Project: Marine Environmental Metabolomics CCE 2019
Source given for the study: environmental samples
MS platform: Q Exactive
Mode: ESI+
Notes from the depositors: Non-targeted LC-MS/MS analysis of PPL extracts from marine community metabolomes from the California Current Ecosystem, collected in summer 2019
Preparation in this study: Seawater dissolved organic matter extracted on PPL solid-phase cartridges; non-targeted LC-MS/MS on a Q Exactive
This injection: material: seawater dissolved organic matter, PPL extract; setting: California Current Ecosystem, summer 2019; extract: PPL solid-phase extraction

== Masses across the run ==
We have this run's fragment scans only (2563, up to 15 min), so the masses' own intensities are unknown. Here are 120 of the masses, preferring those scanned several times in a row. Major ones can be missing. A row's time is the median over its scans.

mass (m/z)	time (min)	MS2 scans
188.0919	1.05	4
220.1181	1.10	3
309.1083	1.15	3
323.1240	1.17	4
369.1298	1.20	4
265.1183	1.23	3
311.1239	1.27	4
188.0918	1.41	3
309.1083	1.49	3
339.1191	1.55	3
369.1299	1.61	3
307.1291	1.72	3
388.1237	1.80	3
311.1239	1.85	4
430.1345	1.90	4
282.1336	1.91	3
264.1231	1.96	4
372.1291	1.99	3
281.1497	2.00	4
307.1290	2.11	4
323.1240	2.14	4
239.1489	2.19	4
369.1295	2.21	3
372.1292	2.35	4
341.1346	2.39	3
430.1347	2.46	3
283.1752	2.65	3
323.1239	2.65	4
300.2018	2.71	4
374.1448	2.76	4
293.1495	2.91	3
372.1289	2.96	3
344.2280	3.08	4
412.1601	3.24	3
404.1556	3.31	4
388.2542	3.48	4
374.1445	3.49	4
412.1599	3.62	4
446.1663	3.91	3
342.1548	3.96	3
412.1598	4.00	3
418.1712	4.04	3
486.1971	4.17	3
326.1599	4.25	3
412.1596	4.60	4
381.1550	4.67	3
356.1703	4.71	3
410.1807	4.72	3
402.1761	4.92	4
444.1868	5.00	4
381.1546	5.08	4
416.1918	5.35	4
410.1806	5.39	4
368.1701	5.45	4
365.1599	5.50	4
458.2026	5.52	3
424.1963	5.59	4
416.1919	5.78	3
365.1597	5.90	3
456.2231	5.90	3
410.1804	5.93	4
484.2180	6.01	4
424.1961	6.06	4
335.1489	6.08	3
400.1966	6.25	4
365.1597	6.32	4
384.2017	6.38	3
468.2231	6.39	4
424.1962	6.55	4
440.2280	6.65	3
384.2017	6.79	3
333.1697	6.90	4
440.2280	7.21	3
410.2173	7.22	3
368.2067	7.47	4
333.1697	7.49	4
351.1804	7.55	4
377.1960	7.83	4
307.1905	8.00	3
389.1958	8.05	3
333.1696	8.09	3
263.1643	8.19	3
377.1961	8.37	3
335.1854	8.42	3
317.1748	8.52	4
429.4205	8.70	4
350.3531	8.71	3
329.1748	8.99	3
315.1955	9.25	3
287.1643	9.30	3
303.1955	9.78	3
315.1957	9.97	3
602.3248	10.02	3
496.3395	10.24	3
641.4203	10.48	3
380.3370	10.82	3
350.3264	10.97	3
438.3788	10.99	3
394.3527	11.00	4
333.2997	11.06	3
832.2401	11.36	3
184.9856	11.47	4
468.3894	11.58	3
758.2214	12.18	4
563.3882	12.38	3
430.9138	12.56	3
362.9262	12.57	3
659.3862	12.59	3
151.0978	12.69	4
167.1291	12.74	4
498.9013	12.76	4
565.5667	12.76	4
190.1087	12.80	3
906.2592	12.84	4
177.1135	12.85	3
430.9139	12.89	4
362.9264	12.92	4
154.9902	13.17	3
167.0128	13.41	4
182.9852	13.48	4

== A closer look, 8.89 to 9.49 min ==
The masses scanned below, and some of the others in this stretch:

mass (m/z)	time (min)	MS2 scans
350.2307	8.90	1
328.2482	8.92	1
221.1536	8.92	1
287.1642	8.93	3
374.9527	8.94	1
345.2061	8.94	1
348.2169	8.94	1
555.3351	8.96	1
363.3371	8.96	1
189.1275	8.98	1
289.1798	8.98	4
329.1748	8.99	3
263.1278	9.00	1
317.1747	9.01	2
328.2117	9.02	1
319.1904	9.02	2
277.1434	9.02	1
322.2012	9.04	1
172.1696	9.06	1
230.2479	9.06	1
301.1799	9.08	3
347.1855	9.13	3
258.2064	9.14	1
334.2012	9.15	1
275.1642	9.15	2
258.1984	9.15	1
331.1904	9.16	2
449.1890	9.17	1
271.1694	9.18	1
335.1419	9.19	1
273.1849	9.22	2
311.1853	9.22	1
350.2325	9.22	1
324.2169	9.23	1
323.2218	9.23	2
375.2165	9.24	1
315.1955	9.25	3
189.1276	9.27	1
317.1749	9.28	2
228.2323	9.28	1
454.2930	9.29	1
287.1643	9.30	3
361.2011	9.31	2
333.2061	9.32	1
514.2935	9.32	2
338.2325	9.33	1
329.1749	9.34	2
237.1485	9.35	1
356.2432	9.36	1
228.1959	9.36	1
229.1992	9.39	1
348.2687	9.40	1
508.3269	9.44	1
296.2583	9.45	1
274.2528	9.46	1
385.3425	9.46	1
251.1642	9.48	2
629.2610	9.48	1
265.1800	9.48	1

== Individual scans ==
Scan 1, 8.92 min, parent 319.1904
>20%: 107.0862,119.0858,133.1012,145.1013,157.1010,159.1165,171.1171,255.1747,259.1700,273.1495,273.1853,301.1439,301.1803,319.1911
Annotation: Ion formula C19H27O4+; adduct and structure open.
Assigned peaks: 107.0862 C8H11+; 119.0858 C9H11+; 133.1012 C10H13+ loss of C9H14O4; 157.1010 C12H13+ loss of C7H14O4; 159.1165 C12H15+ loss of C7H12O4; 171.1171 C13H15+ loss of C6H12O4; 255.1747 C18H23O+ loss of CH2O2 + H2O; 259.1700 C17H23O2+ loss of C2H4O2; 273.1495 C17H21O3+ loss of C2H6O; 273.1853 C18H25O2+ loss of CH2O2; 301.1803 C19H25O3+ loss of H2O; 319.1911 C19H27O4+ (precursor)

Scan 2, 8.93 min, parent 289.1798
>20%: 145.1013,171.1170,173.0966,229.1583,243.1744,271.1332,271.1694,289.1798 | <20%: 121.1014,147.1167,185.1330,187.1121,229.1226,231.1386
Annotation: Ion formula C18H25O3+; adduct and structure open.
Assigned peaks: 121.1014 C9H13+ loss of C9H12O3; 147.1167 C11H15+ loss of C7H10O3; 171.1170 C13H15+ loss of C5H10O3; 173.0966 C12H13O+ loss of C6H12O2; 185.1330 C14H17+ loss of C4H8O3; 187.1121 C13H15O+ loss of C5H10O2; 229.1226 C15H17O2+ loss of C3H8O; 231.1386 C15H19O2+ loss of C3H6O; 243.1744 C17H23O+ loss of CH2O2; 271.1694 C18H23O2+ loss of H2O; 289.1798 C18H25O3+ (precursor)

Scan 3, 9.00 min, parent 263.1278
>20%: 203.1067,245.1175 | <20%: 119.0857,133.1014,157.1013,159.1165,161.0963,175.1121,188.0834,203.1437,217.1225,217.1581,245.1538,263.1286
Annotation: Ion formula C15H19O4+; adduct and structure open.
Assigned peaks: 119.0857 C9H11+ loss of C6H8O4; 133.1014 C10H13+ loss of C5H6O4; 157.1013 C12H13+ loss of C3H6O4; 159.1165 C12H15+ loss of C3H4O4; 161.0963 C11H13O+ loss of C4H6O3; 175.1121 C12H15O+ loss of C3H4O3; 203.1067 C13H15O2+ loss of C2H4O2; 217.1225 C14H17O2+ loss of CH2O2; 245.1175 C15H17O3+ loss of H2O; 263.1286 C15H19O4+ (precursor)

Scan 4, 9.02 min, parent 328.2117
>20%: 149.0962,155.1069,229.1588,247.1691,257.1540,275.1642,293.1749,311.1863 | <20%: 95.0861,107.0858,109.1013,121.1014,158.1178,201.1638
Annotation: Ion formula C17H30NO5+; adduct and structure open.
Assigned peaks: 95.0861 C7H11+; 107.0858 C8H11+; 109.1013 C8H13+; 121.1014 C9H13+; 149.0962 C10H13O+ loss of C7H17NO4; 155.1069 C9H15O2+ loss of C8H15NO3; 158.1178 C8H16NO2+ loss of C9H14O3; 201.1638 C15H21+; 229.1588 C16H21O+; 257.1540 C17H21O2+; 275.1642 C17H23O3+ loss of 2 H2O + NH3; 293.1749 C17H25O4+ loss of H2O + NH3; 311.1863 C17H27O5+ loss of NH3

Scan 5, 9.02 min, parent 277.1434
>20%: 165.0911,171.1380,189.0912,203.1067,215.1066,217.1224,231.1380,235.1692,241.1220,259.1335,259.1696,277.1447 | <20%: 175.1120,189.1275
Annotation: Ion formula C16H21O4+; adduct and structure open.
Assigned peaks: 165.0911 C10H13O2+ loss of C6H8O2; 175.1120 C12H15O+ loss of C4H6O3; 189.0912 C12H13O2+ loss of C4H8O2; 189.1275 C13H17O+ loss of C3H4O3; 203.1067 C13H15O2+ loss of C3H6O2; 215.1066 C14H15O2+ loss of C2H6O2; 217.1224 C14H17O2+ loss of C2H4O2; 231.1380 C15H19O2+ loss of CH2O2; 259.1335 C16H19O3+ loss of H2O; 277.1447 C16H21O4+ (precursor)

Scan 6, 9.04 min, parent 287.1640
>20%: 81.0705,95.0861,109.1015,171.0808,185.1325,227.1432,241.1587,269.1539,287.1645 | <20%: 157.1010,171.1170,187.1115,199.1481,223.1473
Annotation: Ion formula C18H23O3+; adduct and structure open.
Assigned peaks: 81.0705 C6H9+; 95.0861 C7H11+ loss of C11H12O3; 109.1015 C8H13+ loss of C10H10O3; 157.1010 C12H13+ loss of C6H10O3; 171.0808 C12H11O+ loss of C6H12O2; 171.1170 C13H15+ loss of C5H8O3; 185.1325 C14H17+ loss of C4H6O3; 187.1115 C13H15O+ loss of C5H8O2; 199.1481 C15H19+ loss of C3H4O3; 227.1432 C16H19O+ loss of C2H4O2; 241.1587 C17H21O+ loss of CH2O2; 269.1539 C18H21O2+ loss of H2O; 287.1645 C18H23O3+ (precursor)

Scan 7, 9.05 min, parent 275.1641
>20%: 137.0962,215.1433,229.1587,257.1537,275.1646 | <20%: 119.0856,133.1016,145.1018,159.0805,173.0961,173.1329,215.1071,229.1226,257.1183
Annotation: Ion formula C17H23O3+; adduct and structure open.
Assigned peaks: 119.0856 C9H11+ loss of C8H12O3; 133.1016 C10H13+ loss of C7H10O3; 137.0962 C9H13O+ loss of C8H10O2; 159.0805 C11H11O+ loss of C6H12O2; 173.0961 C12H13O+ loss of C5H10O2; 173.1329 C13H17+ loss of C4H6O3; 215.1071 C14H15O2+ loss of C3H8O; 215.1433 C15H19O+ loss of C2H4O2; 229.1226 C15H17O2+ loss of C2H6O; 229.1587 C16H21O+ loss of CH2O2; 257.1537 C17H21O2+ loss of H2O; 275.1646 C17H23O3+ (precursor)

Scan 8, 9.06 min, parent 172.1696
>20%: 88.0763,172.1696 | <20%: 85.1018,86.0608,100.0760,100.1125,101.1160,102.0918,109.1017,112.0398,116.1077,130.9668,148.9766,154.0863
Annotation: C10H22NO+; most likely C10H21NO as [M+H]+. No structure assigned.
Assigned peaks: 85.1018 C6H13+ loss of C4H9NO; 86.0608 C4H8NO+ loss of C6H14; 88.0763 C4H10NO+ loss of C6H12; 100.0760 C5H10NO+ loss of C5H12; 100.1125 C6H14N+ loss of C4H8O; 102.0918 C5H12NO+ loss of C5H10; 109.1017 C8H13+; 116.1077 C6H14NO+ loss of C4H8; 172.1696 C10H22NO+ (precursor)
Ranked candidates for C10H21NO [M+H]+: Decanamide, CCCCCCCCCC(N)=O 0.12; N,N-Dimethyloctanamide, CCCCCCCC(=O)N(C)C 0.07; something else 0.81

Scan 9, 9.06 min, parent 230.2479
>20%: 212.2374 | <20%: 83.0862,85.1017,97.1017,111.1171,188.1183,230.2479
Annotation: C14H32NO+; most likely C14H31NO as [M+H]+. No structure assigned.
Assigned peaks: 83.0862 C6H11+; 97.1017 C7H13+; 212.2374 C14H30N+ loss of H2O; 230.2479 C14H32NO+ (precursor)

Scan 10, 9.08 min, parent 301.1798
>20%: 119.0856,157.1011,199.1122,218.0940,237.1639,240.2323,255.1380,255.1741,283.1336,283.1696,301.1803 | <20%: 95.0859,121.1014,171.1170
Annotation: Ion formula C19H25O3+; adduct and structure open.
Assigned peaks: 95.0859 C7H11+; 119.0856 C9H11+ loss of C10H14O3; 121.1014 C9H13+ loss of C10H12O3; 157.1011 C12H13+ loss of C7H12O3; 171.1170 C13H15+ loss of C6H10O3; 199.1122 C14H15O+ loss of C5H10O2; 218.0940 C13H14O3+•; 237.1639 C18H21+ loss of CH2O2 + H2O; 255.1380 C17H19O2+ loss of C2H6O; 283.1696 C19H23O2+ loss of H2O; 301.1803 C19H25O3+ (precursor)

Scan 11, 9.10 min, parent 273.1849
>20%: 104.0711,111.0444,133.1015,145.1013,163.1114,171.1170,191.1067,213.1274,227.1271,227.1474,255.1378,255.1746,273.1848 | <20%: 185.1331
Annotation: Ion formula C18H25O2+; adduct and structure open.
Assigned peaks: 111.0444 C6H7O2+ loss of C12H18; 133.1015 C10H13+ loss of C8H12O2; 163.1114 C11H15O+ loss of C7H10O; 171.1170 C13H15+ loss of C5H10O2; 185.1331 C14H17+ loss of C4H8O2; 191.1067 C12H15O2+ loss of C6H10; 213.1274 C15H17O+ loss of C3H8O; 255.1746 C18H23O+ loss of H2O; 273.1848 C18H25O2+ (precursor)

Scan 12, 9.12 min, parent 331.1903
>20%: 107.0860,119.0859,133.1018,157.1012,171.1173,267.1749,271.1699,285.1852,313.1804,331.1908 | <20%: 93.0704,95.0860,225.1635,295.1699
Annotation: Ion formula C20H27O4+; adduct and structure open.
Assigned peaks: 93.0704 C7H9+; 95.0860 C7H11+; 107.0860 C8H11+; 119.0859 C9H11+; 133.1018 C10H13+ loss of C10H14O4; 157.1012 C12H13+ loss of C8H14O4; 171.1173 C13H15+ loss of C7H12O4; 267.1749 C19H23O+ loss of CH2O2 + H2O; 271.1699 C18H23O2+ loss of C2H4O2; 285.1852 C19H25O2+ loss of CH2O2; 295.1699 C20H23O2+ loss of 2 H2O; 313.1804 C20H25O3+ loss of H2O; 331.1908 C20H27O4+ (precursor)

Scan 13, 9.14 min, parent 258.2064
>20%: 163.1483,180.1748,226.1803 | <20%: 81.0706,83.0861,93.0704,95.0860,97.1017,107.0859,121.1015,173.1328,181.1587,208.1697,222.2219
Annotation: Ion formula C14H28NO3+; adduct and structure open.
Assigned peaks: 81.0706 C6H9+ loss of C8H19NO3; 83.0861 C6H11+ loss of C8H17NO3; 93.0704 C7H9+; 95.0860 C7H11+ loss of C7H17NO3; 97.1017 C7H13+ loss of C7H15NO3; 107.0859 C8H11+; 121.1015 C9H13+; 163.1483 C12H19+; 173.1328 C13H17+; 180.1748 C12H22N+ loss of C2H6O3; 181.1587 C12H21O+ loss of C2H7NO2; 208.1697 C13H22NO+; 226.1803 C13H24NO2+ loss of CH4O

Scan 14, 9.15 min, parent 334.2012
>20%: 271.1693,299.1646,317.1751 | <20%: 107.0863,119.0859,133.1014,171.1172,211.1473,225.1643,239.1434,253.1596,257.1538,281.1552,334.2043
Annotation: C19H28NO4+; most likely C19H24O4 as [M+NH4]+. No structure assigned.
Assigned peaks: 107.0863 C8H11+; 119.0859 C9H11+; 133.1014 C10H13+; 171.1172 C13H15+ loss of C6H13NO4; 225.1643 C17H21+ loss of C2H7NO4; 239.1434 C17H19O+; 253.1596 C18H21O+; 257.1538 C17H21O2+ loss of C2H7NO2; 271.1693 C18H23O2+ loss of CH5NO2; 281.1552 C19H21O2+ loss of 2 H2O + NH3; 299.1646 C19H23O3+ loss of H2O + NH3; 317.1751 C19H25O4+ loss of NH3; 334.2043 C19H28NO4+ (precursor)

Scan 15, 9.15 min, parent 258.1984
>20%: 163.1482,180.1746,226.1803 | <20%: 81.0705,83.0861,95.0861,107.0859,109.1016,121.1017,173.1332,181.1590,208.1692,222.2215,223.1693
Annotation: Losses from the precursor: HCl to 222.2215. Small ions: 173.1332 C13H17+, 163.1482 C12H19+, 121.1017 C9H13+, 109.1016 C8H13+, 107.0859 C8H11+, 95.0861 C7H11+, 83.0861 C6H11+, 81.0705 C6H9+.

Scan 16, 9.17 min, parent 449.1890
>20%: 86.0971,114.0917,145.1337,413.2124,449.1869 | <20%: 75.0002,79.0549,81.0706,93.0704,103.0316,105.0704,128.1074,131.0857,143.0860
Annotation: Small ions: 145.1337 C7H17N2O+, 114.0917 C6H12NO+, 86.0971 C5H12N+, 81.0706 C6H9+. Often a marker: 86.0971 (leucine or isoleucine immonium); isomers are possible.

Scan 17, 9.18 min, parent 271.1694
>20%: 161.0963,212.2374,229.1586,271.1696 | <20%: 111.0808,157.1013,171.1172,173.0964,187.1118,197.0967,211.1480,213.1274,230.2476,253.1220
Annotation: Ion formula C18H23O2+; adduct and structure open.
Assigned peaks: 111.0808 C7H11O+ loss of C11H12O; 157.1013 C12H13+ loss of C6H10O2; 161.0963 C11H13O+ loss of C7H10O; 171.1172 C13H15+ loss of C5H8O2; 173.0964 C12H13O+ loss of C6H10O; 187.1118 C13H15O+ loss of C5H8O; 197.0967 C14H13O+ loss of C4H10O; 211.1480 C16H19+ loss of C2H4O2; 213.1274 C15H17O+ loss of C3H6O; 229.1586 C16H21O+ loss of C2H2O; 271.1696 C18H23O2+ (precursor)

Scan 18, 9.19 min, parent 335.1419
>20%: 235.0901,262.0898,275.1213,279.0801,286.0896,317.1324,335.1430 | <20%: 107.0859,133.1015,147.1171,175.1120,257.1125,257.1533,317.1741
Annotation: Formula candidates: C17H23N2O3S+ 0.43. Losses from the precursor: H2O to 317.1324, C4H8 to 279.0801, C2H4O2 to 275.1213. Small ions: 147.1171 C11H15+, 133.1015 C10H13+, 107.0859 C8H11+.

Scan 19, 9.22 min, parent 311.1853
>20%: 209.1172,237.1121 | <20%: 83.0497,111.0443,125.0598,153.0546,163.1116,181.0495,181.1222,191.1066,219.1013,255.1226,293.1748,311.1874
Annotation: C17H27O5+; most likely C17H26O5 as [M+H]+. No structure assigned.
Assigned peaks: 111.0443 C6H7O2+; 153.0546 C8H9O3+ loss of C9H18O2; 181.0495 C9H9O4+ loss of C8H18O; 191.1066 C12H15O2+ loss of C5H12O3; 209.1172 C12H17O3+ loss of C5H10O2; 237.1121 C13H17O4+ loss of C4H10O; 293.1748 C17H25O4+ loss of H2O; 311.1874 C17H27O5+ (precursor)

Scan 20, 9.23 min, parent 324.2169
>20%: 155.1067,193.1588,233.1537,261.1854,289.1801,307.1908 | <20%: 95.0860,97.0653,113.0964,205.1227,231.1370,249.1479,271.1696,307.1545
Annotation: Ion formula C18H30NO4+; adduct and structure open.
Assigned peaks: 95.0860 C7H11+; 97.0653 C6H9O+; 113.0964 C7H13O+; 155.1067 C9H15O2+ loss of C9H15NO2; 193.1588 C13H21O+ loss of C5H9NO3; 205.1227 C13H17O2+ loss of C5H13NO2; 233.1537 C15H21O2+ loss of C3H9NO2; 261.1854 C17H25O2+ loss of CH5NO2; 271.1696 C18H23O2+ loss of 2 H2O + NH3; 289.1801 C18H25O3+ loss of H2O + NH3; 307.1908 C18H27O4+ loss of NH3

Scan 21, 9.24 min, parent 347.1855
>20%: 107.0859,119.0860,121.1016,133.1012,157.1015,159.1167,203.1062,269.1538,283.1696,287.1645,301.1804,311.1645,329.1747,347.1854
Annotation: Ion formula C20H27O5+; adduct and structure open.
Assigned peaks: 107.0859 C8H11+; 119.0860 C9H11+; 121.1016 C9H13+; 133.1012 C10H13+; 157.1015 C12H13+ loss of C8H14O5; 159.1167 C12H15+ loss of C8H12O5; 269.1538 C18H21O2+ loss of C2H6O3; 283.1696 C19H23O2+ loss of CH2O2 + H2O; 287.1645 C18H23O3+ loss of C2H4O2; 301.1804 C19H25O3+ loss of CH2O2; 311.1645 C20H23O3+ loss of 2 H2O; 347.1854 C20H27O5+ (precursor)

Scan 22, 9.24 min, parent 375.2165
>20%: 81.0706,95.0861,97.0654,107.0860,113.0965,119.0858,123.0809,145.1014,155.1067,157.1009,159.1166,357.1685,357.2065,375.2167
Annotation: Level 4: C22H31O5+.
Assigned peaks: 81.0706 C6H9+; 95.0861 C7H11+; 97.0654 C6H9O+; 107.0860 C8H11+; 113.0965 C7H13O+; 119.0858 C9H11+; 123.0809 C8H11O+; 155.1067 C9H15O2+; 157.1009 C12H13+; 159.1166 C12H15+; 357.2065 C22H29O4+ loss of H2O; 375.2167 C22H31O5+ (precursor)

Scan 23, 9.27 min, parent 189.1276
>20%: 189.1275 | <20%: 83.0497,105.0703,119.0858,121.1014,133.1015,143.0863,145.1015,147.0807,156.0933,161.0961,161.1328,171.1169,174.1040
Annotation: Ion formula C13H17O+; adduct and structure open.
Assigned peaks: 83.0497 C5H7O+ loss of C8H10; 105.0703 C8H9+ loss of C5H8O; 119.0858 C9H11+ loss of C4H6O; 121.1014 C9H13+ loss of C4H4O; 133.1015 C10H13+ loss of C3H4O; 143.0863 C11H11+ loss of C2H6O; 147.0807 C10H11O+ loss of C3H6; 156.0933 C12H12+•; 161.0961 C11H13O+ loss of C2H4; 161.1328 C12H17+ loss of CO; 171.1169 C13H15+ loss of H2O; 174.1040 C12H14O+•; 189.1275 C13H17O+ (precursor)

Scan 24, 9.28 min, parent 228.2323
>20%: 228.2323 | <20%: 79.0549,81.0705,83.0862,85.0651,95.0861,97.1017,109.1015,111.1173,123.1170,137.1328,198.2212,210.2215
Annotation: C14H30NO+; most likely C14H29NO as [M+H]+. No structure assigned.
Assigned peaks: 81.0705 C6H9+; 83.0862 C6H11+ loss of C8H19NO; 85.0651 C5H9O+ loss of C9H21N; 95.0861 C7H11+; 97.1017 C7H13+ loss of C7H17NO; 109.1015 C8H13+; 111.1173 C8H15+ loss of C6H15NO; 123.1170 C9H15+; 210.2215 C14H28N+ loss of H2O; 228.2323 C14H30NO+ (precursor)

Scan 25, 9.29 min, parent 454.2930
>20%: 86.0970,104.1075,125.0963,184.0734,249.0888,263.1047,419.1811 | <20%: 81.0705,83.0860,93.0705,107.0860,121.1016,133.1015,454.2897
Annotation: [M+H]+ of LPC 13:0, C21H44NO7P (rule-based lipid annotation).
Assigned peaks: 81.0705 C6H9+; 83.0860 C6H11+; 86.0970 C5H12N+; 93.0705 C7H9+; 104.1075 C5H14NO+; 107.0860 C8H11+; 121.1016 C9H13+; 125.0963 C8H13O+; 133.1015 C10H13+; 184.0734 C5H15NO4P+; 249.0888 C10H18O5P+; 454.2897 C21H45NO7P+ (precursor)

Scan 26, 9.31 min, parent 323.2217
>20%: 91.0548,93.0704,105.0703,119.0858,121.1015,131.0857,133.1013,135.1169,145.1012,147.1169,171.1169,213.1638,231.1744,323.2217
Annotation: Ion formula C19H31O4+; adduct and structure open.
Assigned peaks: 91.0548 C7H7+; 93.0704 C7H9+; 105.0703 C8H9+; 119.0858 C9H11+; 121.1015 C9H13+; 131.0857 C10H11+ loss of C9H20O4; 133.1013 C10H13+ loss of C9H18O4; 135.1169 C10H15+ loss of C9H16O4; 147.1169 C11H15+ loss of C8H16O4; 171.1169 C13H15+; 213.1638 C16H21+; 231.1744 C16H23O+ loss of C3H8O3; 323.2217 C19H31O4+ (precursor)

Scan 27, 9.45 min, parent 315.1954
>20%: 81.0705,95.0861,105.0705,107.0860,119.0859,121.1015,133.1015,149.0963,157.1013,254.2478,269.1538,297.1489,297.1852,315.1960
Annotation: Ion formula C20H27O3+; adduct and structure open.
Assigned peaks: 81.0705 C6H9+; 95.0861 C7H11+; 105.0705 C8H9+; 107.0860 C8H11+; 119.0859 C9H11+ loss of C11H16O3; 121.1015 C9H13+ loss of C11H14O3; 133.1015 C10H13+ loss of C10H14O3; 149.0963 C10H13O+ loss of C10H14O2; 157.1013 C12H13+ loss of C8H14O3; 269.1538 C18H21O2+ loss of C2H6O; 297.1852 C20H25O2+ loss of H2O; 315.1960 C20H27O3+ (precursor)

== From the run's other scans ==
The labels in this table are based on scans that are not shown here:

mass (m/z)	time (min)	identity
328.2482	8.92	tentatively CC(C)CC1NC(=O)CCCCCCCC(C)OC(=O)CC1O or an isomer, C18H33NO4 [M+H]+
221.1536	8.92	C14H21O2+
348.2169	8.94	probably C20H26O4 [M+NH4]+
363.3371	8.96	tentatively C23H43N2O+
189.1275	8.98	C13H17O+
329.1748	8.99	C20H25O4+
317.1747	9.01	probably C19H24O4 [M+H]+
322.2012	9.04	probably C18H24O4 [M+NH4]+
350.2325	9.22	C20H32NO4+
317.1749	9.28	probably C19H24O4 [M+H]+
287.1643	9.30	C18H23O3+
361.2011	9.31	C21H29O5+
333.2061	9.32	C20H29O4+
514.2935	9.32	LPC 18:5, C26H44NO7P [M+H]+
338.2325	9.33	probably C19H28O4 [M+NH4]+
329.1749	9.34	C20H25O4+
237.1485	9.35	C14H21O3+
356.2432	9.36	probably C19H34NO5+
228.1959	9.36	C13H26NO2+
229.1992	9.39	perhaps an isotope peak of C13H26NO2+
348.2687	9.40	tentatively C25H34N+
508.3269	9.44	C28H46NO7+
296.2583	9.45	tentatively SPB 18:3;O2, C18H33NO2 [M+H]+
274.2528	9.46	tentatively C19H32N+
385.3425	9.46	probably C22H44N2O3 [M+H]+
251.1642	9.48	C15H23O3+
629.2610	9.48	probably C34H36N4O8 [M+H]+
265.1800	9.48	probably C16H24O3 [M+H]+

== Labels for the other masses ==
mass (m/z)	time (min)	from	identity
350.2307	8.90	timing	probably [M+Na]+ of the molecule that gives 328.2482 (tentatively CC(C)CC1NC(=O)CCCCCCCC(C)OC(=O)CC1O or an isomer)
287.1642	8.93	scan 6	C18H23O3+
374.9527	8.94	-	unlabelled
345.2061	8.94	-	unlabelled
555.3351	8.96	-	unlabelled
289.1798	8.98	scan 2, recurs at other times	C18H25O3+ (perhaps background, or a peak's tail)
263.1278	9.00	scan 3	C15H19O4+
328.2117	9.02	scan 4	C17H30NO5+
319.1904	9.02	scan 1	C19H27O4+
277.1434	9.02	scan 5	C16H21O4+
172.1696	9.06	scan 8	probably C10H21NO [M+H]+
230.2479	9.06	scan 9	probably C14H31NO [M+H]+
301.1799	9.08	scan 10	C19H25O3+
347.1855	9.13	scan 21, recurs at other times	C20H27O5+ (perhaps background, or a peak's tail)
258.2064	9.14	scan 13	C14H28NO3+
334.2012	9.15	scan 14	probably C19H24O4 [M+NH4]+
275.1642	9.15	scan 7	C17H23O3+
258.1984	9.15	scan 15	unlabelled
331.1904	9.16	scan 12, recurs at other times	C20H27O4+ (perhaps background, or a peak's tail)
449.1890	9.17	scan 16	unlabelled
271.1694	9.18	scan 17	C18H23O2+
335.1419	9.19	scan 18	unlabelled
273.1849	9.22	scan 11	C18H25O2+
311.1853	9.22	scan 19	probably C17H26O5 [M+H]+
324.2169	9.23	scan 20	C18H30NO4+
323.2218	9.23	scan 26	C19H31O4+
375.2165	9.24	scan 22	C22H31O5+
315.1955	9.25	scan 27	C20H27O3+
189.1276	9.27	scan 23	C13H17O+
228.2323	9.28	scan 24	probably C14H29NO [M+H]+
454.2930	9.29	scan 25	LPC 13:0, C21H44NO7P [M+H]+

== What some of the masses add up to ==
- At 8.92 min, 2 masses probably come from one molecule, tentatively CC(C)CC1NC(=O)CCCCCCCC(C)OC(=O)CC1O or an isomer (C18H33NO4): 328.2482 [M+H]+ and 350.2307 [M+Na]+.